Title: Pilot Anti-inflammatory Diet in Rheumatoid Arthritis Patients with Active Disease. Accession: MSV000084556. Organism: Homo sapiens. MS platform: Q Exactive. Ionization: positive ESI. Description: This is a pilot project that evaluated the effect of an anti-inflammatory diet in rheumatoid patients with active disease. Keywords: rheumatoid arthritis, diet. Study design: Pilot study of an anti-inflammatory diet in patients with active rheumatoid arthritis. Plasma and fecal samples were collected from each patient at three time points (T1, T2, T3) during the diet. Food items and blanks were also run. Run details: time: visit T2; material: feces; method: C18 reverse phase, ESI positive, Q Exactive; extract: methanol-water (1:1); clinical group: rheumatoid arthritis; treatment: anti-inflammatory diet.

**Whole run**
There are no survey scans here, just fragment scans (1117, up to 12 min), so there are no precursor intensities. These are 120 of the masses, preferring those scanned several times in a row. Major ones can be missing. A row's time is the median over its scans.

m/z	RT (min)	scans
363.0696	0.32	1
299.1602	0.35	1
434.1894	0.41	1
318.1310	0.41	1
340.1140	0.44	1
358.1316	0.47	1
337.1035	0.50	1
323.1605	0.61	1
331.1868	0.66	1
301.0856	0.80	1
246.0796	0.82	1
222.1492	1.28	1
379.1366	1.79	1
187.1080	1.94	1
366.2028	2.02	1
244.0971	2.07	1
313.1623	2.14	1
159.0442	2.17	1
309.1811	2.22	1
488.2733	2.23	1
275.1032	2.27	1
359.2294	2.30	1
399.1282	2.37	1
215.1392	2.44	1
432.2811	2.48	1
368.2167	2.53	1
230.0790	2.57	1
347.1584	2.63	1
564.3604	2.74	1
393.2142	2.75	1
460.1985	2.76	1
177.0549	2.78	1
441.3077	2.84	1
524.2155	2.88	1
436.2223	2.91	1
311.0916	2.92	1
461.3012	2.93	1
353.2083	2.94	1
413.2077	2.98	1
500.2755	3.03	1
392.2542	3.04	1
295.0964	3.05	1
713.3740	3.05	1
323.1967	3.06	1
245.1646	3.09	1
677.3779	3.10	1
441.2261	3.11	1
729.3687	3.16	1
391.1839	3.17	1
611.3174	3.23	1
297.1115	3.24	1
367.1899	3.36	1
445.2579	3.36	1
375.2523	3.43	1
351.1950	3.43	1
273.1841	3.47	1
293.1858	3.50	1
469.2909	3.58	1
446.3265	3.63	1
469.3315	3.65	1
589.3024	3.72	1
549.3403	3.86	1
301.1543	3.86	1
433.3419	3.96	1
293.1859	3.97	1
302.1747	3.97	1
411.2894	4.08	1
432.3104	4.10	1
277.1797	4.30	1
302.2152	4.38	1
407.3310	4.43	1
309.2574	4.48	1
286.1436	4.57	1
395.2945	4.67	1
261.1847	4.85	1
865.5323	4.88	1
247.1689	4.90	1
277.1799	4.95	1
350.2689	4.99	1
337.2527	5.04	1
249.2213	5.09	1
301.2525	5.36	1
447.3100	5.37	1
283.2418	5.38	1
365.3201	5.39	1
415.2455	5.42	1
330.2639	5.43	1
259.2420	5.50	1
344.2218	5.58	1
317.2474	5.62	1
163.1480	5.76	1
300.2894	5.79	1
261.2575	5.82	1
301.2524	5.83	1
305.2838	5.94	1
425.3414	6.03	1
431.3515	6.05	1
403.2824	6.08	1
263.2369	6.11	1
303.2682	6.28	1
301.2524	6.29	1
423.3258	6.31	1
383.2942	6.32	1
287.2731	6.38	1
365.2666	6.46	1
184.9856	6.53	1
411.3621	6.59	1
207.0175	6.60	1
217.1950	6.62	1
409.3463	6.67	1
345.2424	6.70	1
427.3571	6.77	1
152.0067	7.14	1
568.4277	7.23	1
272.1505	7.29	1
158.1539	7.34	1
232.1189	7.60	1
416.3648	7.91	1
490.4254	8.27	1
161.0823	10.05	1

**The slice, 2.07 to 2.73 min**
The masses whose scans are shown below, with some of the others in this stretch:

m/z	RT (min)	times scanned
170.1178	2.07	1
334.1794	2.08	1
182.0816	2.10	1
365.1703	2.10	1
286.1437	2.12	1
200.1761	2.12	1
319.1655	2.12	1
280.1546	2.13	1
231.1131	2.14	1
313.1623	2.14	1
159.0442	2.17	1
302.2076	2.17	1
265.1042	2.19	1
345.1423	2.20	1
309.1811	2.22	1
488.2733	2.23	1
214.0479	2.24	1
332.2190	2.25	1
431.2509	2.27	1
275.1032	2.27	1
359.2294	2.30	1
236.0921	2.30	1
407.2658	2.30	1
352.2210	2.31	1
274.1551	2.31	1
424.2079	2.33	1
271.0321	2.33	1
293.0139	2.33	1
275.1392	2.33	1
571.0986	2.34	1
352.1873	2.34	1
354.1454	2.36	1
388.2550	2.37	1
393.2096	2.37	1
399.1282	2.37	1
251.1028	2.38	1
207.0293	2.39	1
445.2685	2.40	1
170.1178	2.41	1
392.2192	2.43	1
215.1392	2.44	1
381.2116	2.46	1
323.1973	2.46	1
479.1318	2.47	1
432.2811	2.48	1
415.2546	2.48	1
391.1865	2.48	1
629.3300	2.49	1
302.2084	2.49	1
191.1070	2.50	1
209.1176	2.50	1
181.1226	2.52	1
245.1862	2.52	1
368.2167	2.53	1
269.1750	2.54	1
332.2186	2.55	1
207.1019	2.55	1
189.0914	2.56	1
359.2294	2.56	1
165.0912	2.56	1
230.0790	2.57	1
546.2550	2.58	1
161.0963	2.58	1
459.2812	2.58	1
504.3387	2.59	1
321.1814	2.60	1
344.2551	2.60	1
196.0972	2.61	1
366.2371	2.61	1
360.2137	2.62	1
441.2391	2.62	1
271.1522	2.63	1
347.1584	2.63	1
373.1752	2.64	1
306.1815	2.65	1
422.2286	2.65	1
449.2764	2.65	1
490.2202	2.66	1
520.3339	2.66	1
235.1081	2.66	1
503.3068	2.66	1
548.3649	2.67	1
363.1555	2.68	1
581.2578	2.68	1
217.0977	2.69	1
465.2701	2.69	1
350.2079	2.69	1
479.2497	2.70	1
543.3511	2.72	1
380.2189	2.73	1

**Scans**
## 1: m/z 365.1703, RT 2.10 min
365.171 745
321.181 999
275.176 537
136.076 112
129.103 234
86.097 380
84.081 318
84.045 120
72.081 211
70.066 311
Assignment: Ion formula probably C18H25N2O6+. This ion alone may not settle the call.
Peak assignments:
- 70.066 = C4H8N+
- 72.081 = C4H10N+
- 84.045 = C4H6NO+
- 84.081 = C5H10N+
- 86.097 = C5H12N+
- 129.103 = C6H13N2O+
- 136.076 = C8H10NO+
- 275.176 = C16H23N2O2+ loss of C2H2O4
- 321.181 = C17H25N2O4+ loss of CO2
- 365.171 = precursor

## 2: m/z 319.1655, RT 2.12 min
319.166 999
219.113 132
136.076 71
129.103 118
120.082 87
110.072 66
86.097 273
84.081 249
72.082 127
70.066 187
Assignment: Ion formula probably C17H23N2O4+.
Peak assignments:
- 70.066 = C4H8N+
- 72.082 = C4H10N+
- 84.081 = C5H10N+
- 86.097 = C5H12N+
- 120.082 = C8H10N+ loss of C9H13NO4
- 129.103 = C6H13N2O+ loss of C11H10O3
- 136.076 = C8H10NO+ loss of C9H13NO3
- 219.113 = C12H15N2O2+ loss of C5H8O2
- 319.166 = precursor

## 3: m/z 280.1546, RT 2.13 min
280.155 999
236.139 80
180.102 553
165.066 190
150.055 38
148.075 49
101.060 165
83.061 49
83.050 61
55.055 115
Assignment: Ion formula probably C15H22NO4+.
Peak assignments:
- 55.055 = C4H7+
- 83.050 = C5H7O+ loss of C10H15NO3
- 101.060 = C5H9O2+ loss of C10H13NO2
- 148.075 = C9H10NO+ loss of C6H12O3
- 150.055 = C8H8NO2+ loss of C7H14O2
- 180.102 = C10H14NO2+ loss of C5H8O2
- 280.155 = precursor

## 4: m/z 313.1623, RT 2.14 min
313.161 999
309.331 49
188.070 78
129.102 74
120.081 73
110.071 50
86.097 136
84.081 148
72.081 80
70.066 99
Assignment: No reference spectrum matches. Candidate ion formulas, none certain: C12H21N6O4+ 0.14. Small ions: 129.102 C6H13N2O+, 120.081 C8H10N+, 110.071 C5H8N3+, 86.097 C5H12N+, 84.081 C5H10N+, 72.081 C4H10N+, 70.066 C4H8N+. Possible markers: 120.081 (phenylalanine immonium), 110.071 (histidine immonium), 86.097 (leucine or isoleucine immonium).

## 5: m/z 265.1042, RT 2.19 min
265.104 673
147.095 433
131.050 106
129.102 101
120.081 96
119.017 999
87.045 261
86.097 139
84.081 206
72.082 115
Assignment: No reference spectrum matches. Candidate ion formulas, none certain: C10H21N2O2S2+ 0.19. Small ions: 129.102 C6H13N2O+, 87.045 C4H7O2+.

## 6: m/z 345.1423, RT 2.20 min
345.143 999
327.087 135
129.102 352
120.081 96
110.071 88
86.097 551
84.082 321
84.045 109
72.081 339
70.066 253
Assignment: Ion formula probably C16H22N2NaO5+. This ion alone may not settle the call.
Peak assignments:
- 70.066 = C4H8N+
- 72.081 = C4H10N+
- 84.045 = C4H6NO+
- 84.082 = C5H10N+
- 86.097 = C5H12N+
- 120.081 = C8H10N+
- 129.102 = C6H13N2O+
- 345.143 = precursor

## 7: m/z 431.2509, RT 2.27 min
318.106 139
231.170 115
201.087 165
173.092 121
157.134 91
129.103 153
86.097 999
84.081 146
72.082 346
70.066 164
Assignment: [M+H]+ of C19H34N4O7; a weak lead is CCC(C)C(N)C(=O)NC(C)C(=O)NC(C(=O)NC(CCC(=O)O)C(=O)O)C(C)C or something close to it.
Peak assignments:
- 70.066 = C4H8N+
- 72.082 = C4H10N+
- 84.081 = C5H10N+
- 86.097 = C5H12N+
- 129.103 = C6H13N2O+
- 157.134 = C8H17N2O+
- 173.092 = C7H13N2O3+
- 201.087 = C8H13N2O4+
- 231.170 = C11H23N2O3+

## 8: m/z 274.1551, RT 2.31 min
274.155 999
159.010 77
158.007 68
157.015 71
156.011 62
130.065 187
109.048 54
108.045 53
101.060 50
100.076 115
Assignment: Ion formula probably C15H20N3O2+.
Peak assignments:
- 100.076 = C5H10NO+ loss of C10H10N2O
- 101.060 = C5H9O2+ loss of C10H11N3
- 108.045 = C6H6NO+ loss of C9H14N2O
- 130.065 = C9H8N+ loss of C6H12N2O2
- 274.155 = precursor

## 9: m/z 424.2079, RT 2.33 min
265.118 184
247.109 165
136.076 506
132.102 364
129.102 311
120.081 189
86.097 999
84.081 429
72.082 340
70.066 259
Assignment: [M+H]+ of C20H29N3O7; a weak lead is Glu-Leu-Tyr, CC(C)CC(NC(=O)C(N)CCC(=O)O)C(=O)NC(Cc1ccc(O)cc1)C(=O)O or something close to it. A better scan would help confirm this.
Peak assignments:
- 70.066 = C4H8N+
- 72.082 = C4H10N+
- 84.081 = C5H10N+
- 86.097 = C5H12N+
- 120.081 = C8H10N+
- 129.102 = C6H13N2O+
- 132.102 = C6H14NO2+
- 136.076 = C8H10NO+
- 247.109 = C13H15N2O3+ loss of C7H15NO4
- 265.118 = C13H17N2O4+ loss of C7H13NO3

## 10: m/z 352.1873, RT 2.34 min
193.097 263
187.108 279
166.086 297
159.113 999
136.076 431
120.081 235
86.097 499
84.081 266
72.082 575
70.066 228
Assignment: [M+H]+ of C17H25N3O5; a weak lead is Val-Ser-Phe, CC(C)C(N)C(=O)NC(CO)C(=O)NC(Cc1ccccc1)C(=O)O or something close to it. Class: Polypeptides.
Peak assignments:
- 70.066 = C4H8N+
- 72.082 = C4H10N+
- 84.081 = C5H10N+
- 86.097 = C5H12N+
- 120.081 = C8H10N+
- 136.076 = C8H10NO+
- 159.113 = C7H15N2O2+ loss of C10H11NO3
- 166.086 = C9H12NO2+ loss of C8H14N2O3
- 187.108 = C8H15N2O3+ loss of C9H11NO2
- 193.097 = C10H13N2O2+ loss of C7H13NO3

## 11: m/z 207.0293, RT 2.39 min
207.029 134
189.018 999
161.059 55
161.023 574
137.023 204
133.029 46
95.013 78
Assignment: C10H7O5+; most likely C10H6O5 as [M+H]+. No structure assigned.
Peak assignments:
- 95.013 = C5H3O2+ loss of C5H4O3
- 133.029 = C8H5O2+ loss of C2H2O3
- 137.023 = C7H5O3+ loss of C3H2O2
- 161.023 = C9H5O3+ loss of CH2O2
- 207.029 = precursor
Ranked candidates for C10H6O5 [M+H]+:
- 6-hydroxy-4-oxochromene-3-carboxylic acid, O=C(O)c1coc2ccc(O)cc2c1=O, p=41%
- 7-hydroxy-1,6-benzodioxocine-2,5-dione, O=C1C=CC(=O)Oc2c(O)cccc2O1, p=6%
- something else, p=53%

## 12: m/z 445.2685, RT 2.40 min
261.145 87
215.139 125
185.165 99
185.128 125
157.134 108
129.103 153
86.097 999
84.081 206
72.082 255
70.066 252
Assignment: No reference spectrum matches. Formula: undetermined. Small ions: 157.134 C8H17N2O+, 129.103 C6H13N2O+, 86.097 C5H12N+, 84.081 C5H10N+. Possible markers: 86.097 (leucine or isoleucine immonium), 84.081 (lysine or pipecolate immonium).

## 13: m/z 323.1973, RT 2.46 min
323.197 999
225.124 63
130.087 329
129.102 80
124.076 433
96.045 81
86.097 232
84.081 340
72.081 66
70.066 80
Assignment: Ion formula probably C17H27N2O4+. This spectrum alone may not be enough to confirm it.
Peak assignments:
- 70.066 = C4H8N+
- 72.081 = C4H10N+
- 84.081 = C5H10N+
- 86.097 = C5H12N+
- 96.045 = C5H6NO+
- 124.076 = C7H10NO+ loss of C10H17NO3
- 129.102 = C6H13N2O+ loss of C11H14O3
- 130.087 = C6H12NO2+ loss of C11H15NO2
- 225.124 = C11H17N2O3+ loss of C6H10O
- 323.197 = precursor

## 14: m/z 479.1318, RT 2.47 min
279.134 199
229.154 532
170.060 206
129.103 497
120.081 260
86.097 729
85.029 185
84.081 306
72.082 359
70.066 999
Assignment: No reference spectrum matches. Formula: undetermined. Small ions: 129.103 C6H13N2O+, 120.081 C8H10N+, 86.097 C5H12N+, 85.029 C4H5O2+, 84.081 C5H10N+, 70.066 C4H8N+. Possible markers: 120.081 (phenylalanine immonium), 86.097 (leucine or isoleucine immonium), 84.081 (lysine or pipecolate immonium).

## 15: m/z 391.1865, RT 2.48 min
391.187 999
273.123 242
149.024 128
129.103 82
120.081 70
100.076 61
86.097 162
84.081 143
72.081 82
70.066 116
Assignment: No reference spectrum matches. Candidate ion formulas, none certain: C20H27N2O6+ 0.82. Top candidate: [M+H]+ of C20H26N2O6. If C20H27N2O6+: fragments: 273.123 C15H17N2O3+, 149.024 C8H5O3+, 129.103 C6H13N2O+, 120.081 C8H10N+, 100.076 C5H10NO+, 86.097 C5H12N+, 84.081 C5H10N+, 72.081 C4H10N+, 70.066 C4H8N+.

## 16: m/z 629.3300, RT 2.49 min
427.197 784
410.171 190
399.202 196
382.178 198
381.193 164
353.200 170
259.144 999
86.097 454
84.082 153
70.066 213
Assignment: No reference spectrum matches. Formula: undetermined. Small ions: 86.097 C5H12N+. Possible markers: 86.097 (leucine or isoleucine immonium).

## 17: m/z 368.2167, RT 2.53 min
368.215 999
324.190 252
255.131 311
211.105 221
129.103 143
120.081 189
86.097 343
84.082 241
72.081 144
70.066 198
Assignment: C16H31N3NaO5+; most likely C16H31N3O5 as [M+Na]+. No structure assigned.
Peak assignments:
- 70.066 = C4H8N+
- 72.081 = C4H10N+
- 84.082 = C5H10N+
- 86.097 = C5H12N+
- 120.081 = C8H10N+
- 129.103 = C6H13N2O+
- 211.105 = C8H16N2NaO3+ loss of C8H15NO2
- 324.190 = C14H27N3NaO4+ loss of C2H4O
- 368.215 = precursor

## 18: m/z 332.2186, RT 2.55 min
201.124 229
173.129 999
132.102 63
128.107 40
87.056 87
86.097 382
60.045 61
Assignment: C15H30N3O5+; most likely C15H29N3O5 as [M+H]+. No structure assigned. Class: Carboxylic acids and derivatives.
Peak assignments:
- 60.045 = C2H6NO+
- 86.097 = C5H12N+
- 87.056 = C3H7N2O+
- 128.107 = C7H14NO+
- 132.102 = C6H14NO2+
- 173.129 = C8H17N2O2+ loss of C7H13NO3
- 201.124 = C9H17N2O3+ loss of C6H13NO2
Ranked candidates for C15H29N3O5 [M+H]+:
- Ser-Ile-Ile, CCC(C)C(NC(=O)C(NC(=O)C(N)CO)C(C)CC)C(=O)O, p=16%
- Ser-Ile-Leu, CCC(C)C(NC(=O)C(N)CO)C(=O)NC(CC(C)C)C(=O)O, p=10%
- Ser-Leu-Leu, CC(C)CC(NC(=O)C(CC(C)C)NC(=O)C(N)CO)C(=O)O, p=4%
- Ser-Leu-Ile, CCC(C)C(NC(=O)C(CC(C)C)NC(=O)C(N)CO)C(=O)O, p=4%
- something else, p=66%

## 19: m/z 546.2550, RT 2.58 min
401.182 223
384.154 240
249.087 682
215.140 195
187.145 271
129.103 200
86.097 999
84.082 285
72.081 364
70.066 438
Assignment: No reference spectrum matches. Formula: undetermined. Small ions: 129.103 C6H13N2O+, 86.097 C5H12N+, 84.082 C5H10N+, 72.081 C4H10N+, 70.066 C4H8N+. Possible markers: 86.097 (leucine or isoleucine immonium), 84.082 (lysine or pipecolate immonium), 70.066 (proline immonium).

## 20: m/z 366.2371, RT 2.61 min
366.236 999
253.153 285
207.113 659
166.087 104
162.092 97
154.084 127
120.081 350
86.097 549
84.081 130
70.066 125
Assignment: C17H33N3NaO4+; most likely C17H33N3O4 as [M+Na]+. No structure assigned.
Peak assignments:
- 70.066 = C4H8N+
- 84.081 = C5H10N+
- 86.097 = C5H12N+
- 120.081 = C8H10N+
- 154.084 = C6H13NNaO2+
- 162.092 = C10H12NO+
- 166.087 = C9H12NO2+
- 253.153 = C11H22N2NaO3+ loss of C6H11NO
- 366.236 = precursor

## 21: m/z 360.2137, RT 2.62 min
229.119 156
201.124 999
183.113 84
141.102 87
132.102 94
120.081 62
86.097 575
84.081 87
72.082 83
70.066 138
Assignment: C16H30N3O6+; most likely C16H29N3O6 as [M+H]+. No structure assigned.
Peak assignments:
- 70.066 = C4H8N+
- 72.082 = C4H10N+
- 84.081 = C5H10N+
- 86.097 = C5H12N+
- 120.081 = C8H10N+
- 132.102 = C6H14NO2+
- 141.102 = C7H13N2O+
- 183.113 = C9H15N2O2+ loss of C7H15NO4
- 201.124 = C9H17N2O3+ loss of C7H13NO3
- 229.119 = C10H17N2O4+ loss of C6H13NO2
Ranked candidates for C16H29N3O6 [M+H]+:
- Ile-Asp-Ile, CCC(C)C(N)C(=O)NC(CC(=O)O)C(=O)NC(C(=O)O)C(C)CC, p=11%
- Leu-Asp-Leu, CC(C)CC(N)C(=O)NC(CC(=O)O)C(=O)NC(CC(C)C)C(=O)O, p=8%
- Leu-Asp-Ile, CCC(C)C(NC(=O)C(CC(=O)O)NC(=O)C(N)CC(C)C)C(=O)O, p=7%
- Ile-Asp-Leu, CCC(C)C(N)C(=O)NC(CC(=O)O)C(=O)NC(CC(C)C)C(=O)O, p=6%
- something else, p=68%

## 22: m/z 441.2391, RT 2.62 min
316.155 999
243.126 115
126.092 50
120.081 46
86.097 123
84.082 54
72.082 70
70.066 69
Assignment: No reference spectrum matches. Candidate ion formulas, none certain: C25H33N2O5+ 0.12. Small ions: 126.092 C7H12NO+, 86.097 C5H12N+.

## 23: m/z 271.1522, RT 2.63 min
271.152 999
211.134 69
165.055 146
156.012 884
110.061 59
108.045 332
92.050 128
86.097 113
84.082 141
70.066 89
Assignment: Ion formula probably C17H20NO2+. What was isolated is the M+1 isotope of that ion.

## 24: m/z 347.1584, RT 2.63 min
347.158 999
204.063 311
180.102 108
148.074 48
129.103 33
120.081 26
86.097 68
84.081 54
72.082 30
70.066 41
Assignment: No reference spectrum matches. Formula: undetermined. Small ions: 129.103 C6H13N2O+, 120.081 C8H10N+, 86.097 C5H12N+, 84.081 C5H10N+. Possible markers: 86.097 (leucine or isoleucine immonium), 84.081 (lysine or pipecolate immonium).

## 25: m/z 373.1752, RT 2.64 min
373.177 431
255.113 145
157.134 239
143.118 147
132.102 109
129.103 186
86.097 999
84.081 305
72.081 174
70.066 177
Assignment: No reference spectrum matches. Candidate ion formulas, none certain: C20H25N2O5+ 0.76. Top candidate: [M+H]+ of C20H24N2O5. If C20H25N2O5+: fragment formulas: 255.113 C15H15N2O2+, 157.134 C8H17N2O+, 143.118 C7H15N2O+, 132.102 C6H14NO2+, 129.103 C6H13N2O+, 86.097 C5H12N+, 84.081 C5H10N+, 72.081 C4H10N+, 70.066 C4H8N+.

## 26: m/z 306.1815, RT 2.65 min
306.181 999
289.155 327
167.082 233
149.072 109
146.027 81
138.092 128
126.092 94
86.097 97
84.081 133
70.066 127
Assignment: Ion formula probably C16H24N3O3+. A better scan would help confirm this.
Peak assignments:
- 70.066 = C4H8N+
- 84.081 = C5H10N+
- 86.097 = C5H12N+
- 126.092 = C7H12NO+ loss of C9H12N2O2
- 138.092 = C8H12NO+ loss of C8H12N2O2
- 149.072 = C8H9N2O+ loss of C8H15NO2
- 167.082 = C8H11N2O2+ loss of C8H13NO
- 289.155 = C16H21N2O3+ loss of NH3
- 306.181 = precursor

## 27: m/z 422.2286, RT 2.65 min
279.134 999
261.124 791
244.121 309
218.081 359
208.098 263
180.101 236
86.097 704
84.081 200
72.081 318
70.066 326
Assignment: Ion formula probably C21H32N3O6+.
Peak assignments:
- 70.066 = C4H8N+
- 72.081 = C4H10N+
- 84.081 = C5H10N+
- 86.097 = C5H12N+
- 180.101 = C10H14NO2+
- 208.098 = C11H14NO3+
- 218.081 = C12H12NO3+
- 244.121 = C14H16N2O2+•
- 261.124 = C14H17N2O3+ loss of C7H15NO3
- 279.134 = C14H19N2O4+ loss of C7H13NO2

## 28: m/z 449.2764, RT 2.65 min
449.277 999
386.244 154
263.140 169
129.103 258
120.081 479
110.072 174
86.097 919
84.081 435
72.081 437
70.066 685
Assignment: Ion formula probably C23H37N4O5+. This spectrum alone may not be enough to confirm it.
Peak assignments:
- 70.066 = C4H8N+
- 72.081 = C4H10N+
- 84.081 = C5H10N+
- 86.097 = C5H12N+
- 110.072 = C5H8N3+
- 120.081 = C8H10N+
- 129.103 = C6H13N2O+
- 263.140 = C14H19N2O3+ loss of C9H18N2O2
- 386.244 = C22H32N3O3+ loss of CH5NO2
- 449.277 = precursor

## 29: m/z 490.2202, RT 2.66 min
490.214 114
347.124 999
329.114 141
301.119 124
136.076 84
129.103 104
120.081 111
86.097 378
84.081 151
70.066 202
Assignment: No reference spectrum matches. Formula: undetermined. Small ions: 136.076 C8H10NO+, 129.103 C6H13N2O+, 120.081 C8H10N+, 86.097 C5H12N+, 84.081 C5H10N+. Possible markers: 86.097 (leucine or isoleucine immonium), 84.081 (lysine or pipecolate immonium).

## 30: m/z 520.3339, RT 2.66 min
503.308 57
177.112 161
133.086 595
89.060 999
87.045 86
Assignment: Putatively undecaethylene glycol (C22H46O12, [M+NH4]+): OCCOCCOCCOCCOCCOCCOCCOCCOCCOCCOCCO.
Peak assignments:
- 87.045 = C4H7O2+
- 89.060 = C4H9O2+ (*CCOCCO)
- 133.086 = C6H13O3+ (*CCOCCOCCO)
- 177.112 = C8H17O4+ (*CCOCCOCCOCCO)
- 503.308 = C22H47O12+ loss of NH3

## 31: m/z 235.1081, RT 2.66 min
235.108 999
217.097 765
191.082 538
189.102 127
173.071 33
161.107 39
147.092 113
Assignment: [M+H]+ of C12H14N2O3; best candidate, uncertain: 4-(2-hydroxyethyl)-6,7-dimethyl-1H-quinoxaline-2,3-dione, Cc1cc2[nH]c(=O)c(=O)n(CCO)c2cc1C.
Peak assignments:
- 147.092 = C9H11N2+ loss of C3H4O3
- 161.107 = C10H13N2+ loss of C2H2O3
- 173.071 = C10H9N2O+ loss of C2H6O2
- 189.102 = C11H13N2O+ loss of CH2O2
- 191.082 = C10H11N2O2+ loss of C2H4O
- 217.097 = C12H13N2O2+ loss of H2O
- 235.108 = precursor
Ranked candidates for C12H14N2O3 [M+H]+:
- 4-(2-hydroxyethyl)-6,7-dimethyl-1H-quinoxaline-2,3-dione, Cc1cc2[nH]c(=O)c(=O)n(CCO)c2cc1C, p=56%
- something else, p=44%

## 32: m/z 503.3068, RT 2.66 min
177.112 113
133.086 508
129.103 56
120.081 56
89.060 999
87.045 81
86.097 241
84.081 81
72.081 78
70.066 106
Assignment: Appears at about the same time as scan 30, and the two masses fit one molecule, C22H46O12, as [M+NH4]+ there and [M+H]+ here. Without that clue: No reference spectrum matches. Candidate ion formulas, none certain: C23H43N4O8+ 0.10. Small ions: 133.086 C6H13O3+, 129.103 C6H13N2O+, 120.081 C8H10N+, 89.060 C4H9O2+, 87.045 C4H7O2+, 86.097 C5H12N+, 84.081 C5H10N+, 72.081 C4H10N+, 70.066 C4H8N+. Possible markers: 133.086 (polyethylene glycol unit), 89.060 (polyethylene glycol unit), 86.097 (leucine or isoleucine immonium).

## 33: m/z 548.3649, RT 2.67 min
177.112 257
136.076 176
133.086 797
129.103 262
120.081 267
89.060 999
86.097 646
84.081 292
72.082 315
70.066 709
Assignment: The ion is C24H54NO12+. A better scan would help confirm this.
Peak assignments:
- 89.060 = C4H9O2+
- 133.086 = C6H13O3+
- 177.112 = C8H17O4+

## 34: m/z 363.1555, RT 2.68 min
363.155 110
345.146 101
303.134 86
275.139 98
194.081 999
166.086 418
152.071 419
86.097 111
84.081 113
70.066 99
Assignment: C18H23N2O6+; most likely C18H22N2O6 as [M+H]+. No structure assigned.
Peak assignments:
- 70.066 = C4H8N+
- 84.081 = C5H10N+
- 86.097 = C5H12N+
- 152.071 = C8H10NO2+
- 166.086 = C9H12NO2+ loss of C9H11NO4
- 194.081 = C10H12NO3+ loss of C8H11NO3
- 275.139 = C15H19N2O3+ loss of C3H4O3
- 303.134 = C16H19N2O4+ loss of C2H4O2
- 345.146 = C18H21N2O5+ loss of H2O
- 363.155 = precursor

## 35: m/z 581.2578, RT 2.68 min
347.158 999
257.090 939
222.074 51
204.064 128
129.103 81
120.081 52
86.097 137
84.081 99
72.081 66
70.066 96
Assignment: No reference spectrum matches. Formula: undetermined. Small ions: 129.103 C6H13N2O+, 120.081 C8H10N+, 86.097 C5H12N+, 84.081 C5H10N+, 72.081 C4H10N+, 70.066 C4H8N+.

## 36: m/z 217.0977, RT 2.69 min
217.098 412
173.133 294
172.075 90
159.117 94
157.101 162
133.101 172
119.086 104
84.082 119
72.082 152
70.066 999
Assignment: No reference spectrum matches. Candidate ion formulas, none certain: C12H13N2O2+ 0.44. Small ions: 133.101 C10H13+, 119.086 C9H11+, 84.082 C5H10N+, 70.066 C4H8N+. Possible markers: 70.066 (proline immonium).

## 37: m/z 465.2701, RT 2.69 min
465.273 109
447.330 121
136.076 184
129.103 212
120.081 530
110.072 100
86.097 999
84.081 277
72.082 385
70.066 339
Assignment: Ion formula probably C23H37N4O6+.
Peak assignments:
- 70.066 = C4H8N+
- 72.082 = C4H10N+
- 84.081 = C5H10N+
- 86.097 = C5H12N+
- 110.072 = C5H8N3+
- 120.081 = C8H10N+
- 129.103 = C6H13N2O+
- 136.076 = C8H10NO+
- 465.273 = precursor

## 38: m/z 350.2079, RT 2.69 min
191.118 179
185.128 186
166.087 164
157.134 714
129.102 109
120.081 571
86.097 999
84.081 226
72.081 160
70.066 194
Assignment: C18H28N3O4+; most likely C18H27N3O4 as [M+H]+. No structure assigned. Class: Polypeptides.
Peak assignments:
- 70.066 = C4H8N+
- 72.081 = C4H10N+
- 84.081 = C5H10N+
- 86.097 = C5H12N+
- 120.081 = C8H10N+
- 129.102 = C6H13N2O+
- 157.134 = C8H17N2O+ loss of C10H11NO3
- 166.087 = C9H12NO2+ loss of C9H16N2O2
- 185.128 = C9H17N2O2+ loss of C9H11NO2
- 191.118 = C11H15N2O+ loss of C7H13NO3
Ranked candidates for C18H27N3O4 [M+H]+:
- Ala-Ile-Phe, CCC(C)C(NC(=O)C(C)N)C(=O)NC(Cc1ccccc1)C(=O)O, p=8%
- Leu-Ala-Phe, CC(C)CC(N)C(=O)NC(C)C(=O)NC(Cc1ccccc1)C(=O)O, p=5%
- something else, p=87%

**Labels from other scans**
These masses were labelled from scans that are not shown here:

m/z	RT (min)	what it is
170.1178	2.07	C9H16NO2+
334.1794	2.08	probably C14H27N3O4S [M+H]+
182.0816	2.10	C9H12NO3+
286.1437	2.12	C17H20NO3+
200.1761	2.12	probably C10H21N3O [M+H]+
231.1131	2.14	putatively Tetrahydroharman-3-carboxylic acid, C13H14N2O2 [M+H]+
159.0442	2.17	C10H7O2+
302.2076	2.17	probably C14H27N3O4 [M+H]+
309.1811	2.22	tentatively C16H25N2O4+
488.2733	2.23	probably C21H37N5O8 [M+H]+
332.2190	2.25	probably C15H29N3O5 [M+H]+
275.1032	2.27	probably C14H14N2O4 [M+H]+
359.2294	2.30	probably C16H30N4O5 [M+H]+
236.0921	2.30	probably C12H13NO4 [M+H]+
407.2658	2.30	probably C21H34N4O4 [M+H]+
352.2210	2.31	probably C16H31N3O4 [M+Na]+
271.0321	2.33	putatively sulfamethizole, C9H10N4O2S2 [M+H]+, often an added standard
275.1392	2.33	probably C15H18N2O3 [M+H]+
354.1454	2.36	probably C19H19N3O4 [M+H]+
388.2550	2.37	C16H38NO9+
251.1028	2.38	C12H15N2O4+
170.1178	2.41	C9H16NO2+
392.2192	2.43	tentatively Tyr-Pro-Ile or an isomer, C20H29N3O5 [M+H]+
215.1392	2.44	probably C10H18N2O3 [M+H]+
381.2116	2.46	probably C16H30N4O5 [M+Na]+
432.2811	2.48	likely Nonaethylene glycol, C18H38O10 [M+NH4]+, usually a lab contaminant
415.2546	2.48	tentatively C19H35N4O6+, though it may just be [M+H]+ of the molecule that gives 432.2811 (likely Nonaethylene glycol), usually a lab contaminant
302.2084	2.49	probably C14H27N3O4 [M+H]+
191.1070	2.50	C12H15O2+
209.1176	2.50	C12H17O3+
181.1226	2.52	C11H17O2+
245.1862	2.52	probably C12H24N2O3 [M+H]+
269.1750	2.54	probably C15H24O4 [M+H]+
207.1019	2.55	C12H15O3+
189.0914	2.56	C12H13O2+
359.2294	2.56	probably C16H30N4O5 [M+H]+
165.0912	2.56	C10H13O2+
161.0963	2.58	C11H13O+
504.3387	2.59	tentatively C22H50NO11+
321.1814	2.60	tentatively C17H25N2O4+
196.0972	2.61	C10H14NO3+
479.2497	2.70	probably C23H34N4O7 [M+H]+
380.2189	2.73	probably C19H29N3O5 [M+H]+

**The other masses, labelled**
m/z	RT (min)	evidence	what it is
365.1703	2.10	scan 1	tentatively C18H25N2O6+
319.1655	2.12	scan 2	tentatively C17H23N2O4+
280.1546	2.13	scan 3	tentatively C15H22NO4+
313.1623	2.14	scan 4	not assigned
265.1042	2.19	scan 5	not assigned
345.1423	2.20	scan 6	tentatively C16H22N2NaO5+
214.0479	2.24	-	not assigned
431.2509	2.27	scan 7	tentatively CCC(C)C(N)C(=O)NC(C)C(=O)NC(C(=O)NC(CCC(=O)O)C(=O)O)C(C)C or an isomer, C19H34N4O7 [M+H]+
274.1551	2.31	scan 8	tentatively C15H20N3O2+
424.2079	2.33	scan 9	tentatively Glu-Leu-Tyr or an isomer, C20H29N3O7 [M+H]+
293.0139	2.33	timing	probably [M+Na]+ of the molecule that gives 271.0321 (putatively sulfamethizole), often an added standard
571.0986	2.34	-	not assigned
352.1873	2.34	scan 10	tentatively Val-Ser-Phe or an isomer, C17H25N3O5 [M+H]+
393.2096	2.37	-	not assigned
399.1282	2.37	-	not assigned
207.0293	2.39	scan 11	probably C10H6O5 [M+H]+
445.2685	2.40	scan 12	not assigned
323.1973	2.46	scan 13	tentatively C17H27N2O4+
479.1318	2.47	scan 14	not assigned
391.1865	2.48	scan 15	not assigned
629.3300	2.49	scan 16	not assigned
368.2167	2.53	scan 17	probably C16H31N3O5 [M+Na]+
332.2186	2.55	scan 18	probably C15H29N3O5 [M+H]+
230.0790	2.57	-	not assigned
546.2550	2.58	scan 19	not assigned
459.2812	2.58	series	probably a PEG-type polymer or detergent, one of a series with steps of C2H4O
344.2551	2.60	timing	probably [M+H]+ of the molecule that gives 366.2371 (C17H33N3O4)
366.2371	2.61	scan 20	probably C17H33N3O4 [M+Na]+
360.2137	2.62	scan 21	probably C16H29N3O6 [M+H]+
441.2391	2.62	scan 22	not assigned
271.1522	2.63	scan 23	perhaps an isotope peak of C17H20NO2+
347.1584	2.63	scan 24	not assigned
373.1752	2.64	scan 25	not assigned
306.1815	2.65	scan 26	tentatively C16H24N3O3+
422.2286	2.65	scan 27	tentatively C21H32N3O6+
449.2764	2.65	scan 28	tentatively C23H37N4O5+
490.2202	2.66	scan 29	not assigned
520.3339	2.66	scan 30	putatively undecaethylene glycol, C22H46O12 [M+NH4]+, usually a lab contaminant
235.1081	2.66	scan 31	tentatively 4-(2-hydroxyethyl)-6,7-dimethyl-1H-quinoxaline-2,3-dione, C12H14N2O3 [M+H]+
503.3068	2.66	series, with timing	probably [M+H]+ of the molecule that gives 520.3339 (putatively undecaethylene glycol), usually a lab contaminant
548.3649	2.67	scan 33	probably C24H54NO12+
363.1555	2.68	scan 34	probably C18H22N2O6 [M+H]+
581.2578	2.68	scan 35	not assigned
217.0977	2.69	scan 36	not assigned
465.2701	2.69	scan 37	tentatively C23H37N4O6+
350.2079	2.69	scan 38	probably C18H27N3O4 [M+H]+
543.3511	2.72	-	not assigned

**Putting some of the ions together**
- At 2.33 min, 2 masses probably come from one molecule, putatively sulfamethizole (C9H10N4O2S2), often an added standard: 271.0321 [M+H]+ and 293.0139 [M+Na]+.
- At 2.61 min, 2 masses probably come from one molecule, C17H33N3O4: 366.2371 [M+Na]+ and 344.2551 [M+H]+.
- At 2.66 min, 2 masses probably come from one molecule, putatively undecaethylene glycol (C22H46O12), usually a lab contaminant: 520.3339 [M+NH4]+ and 503.3068 [M+H]+.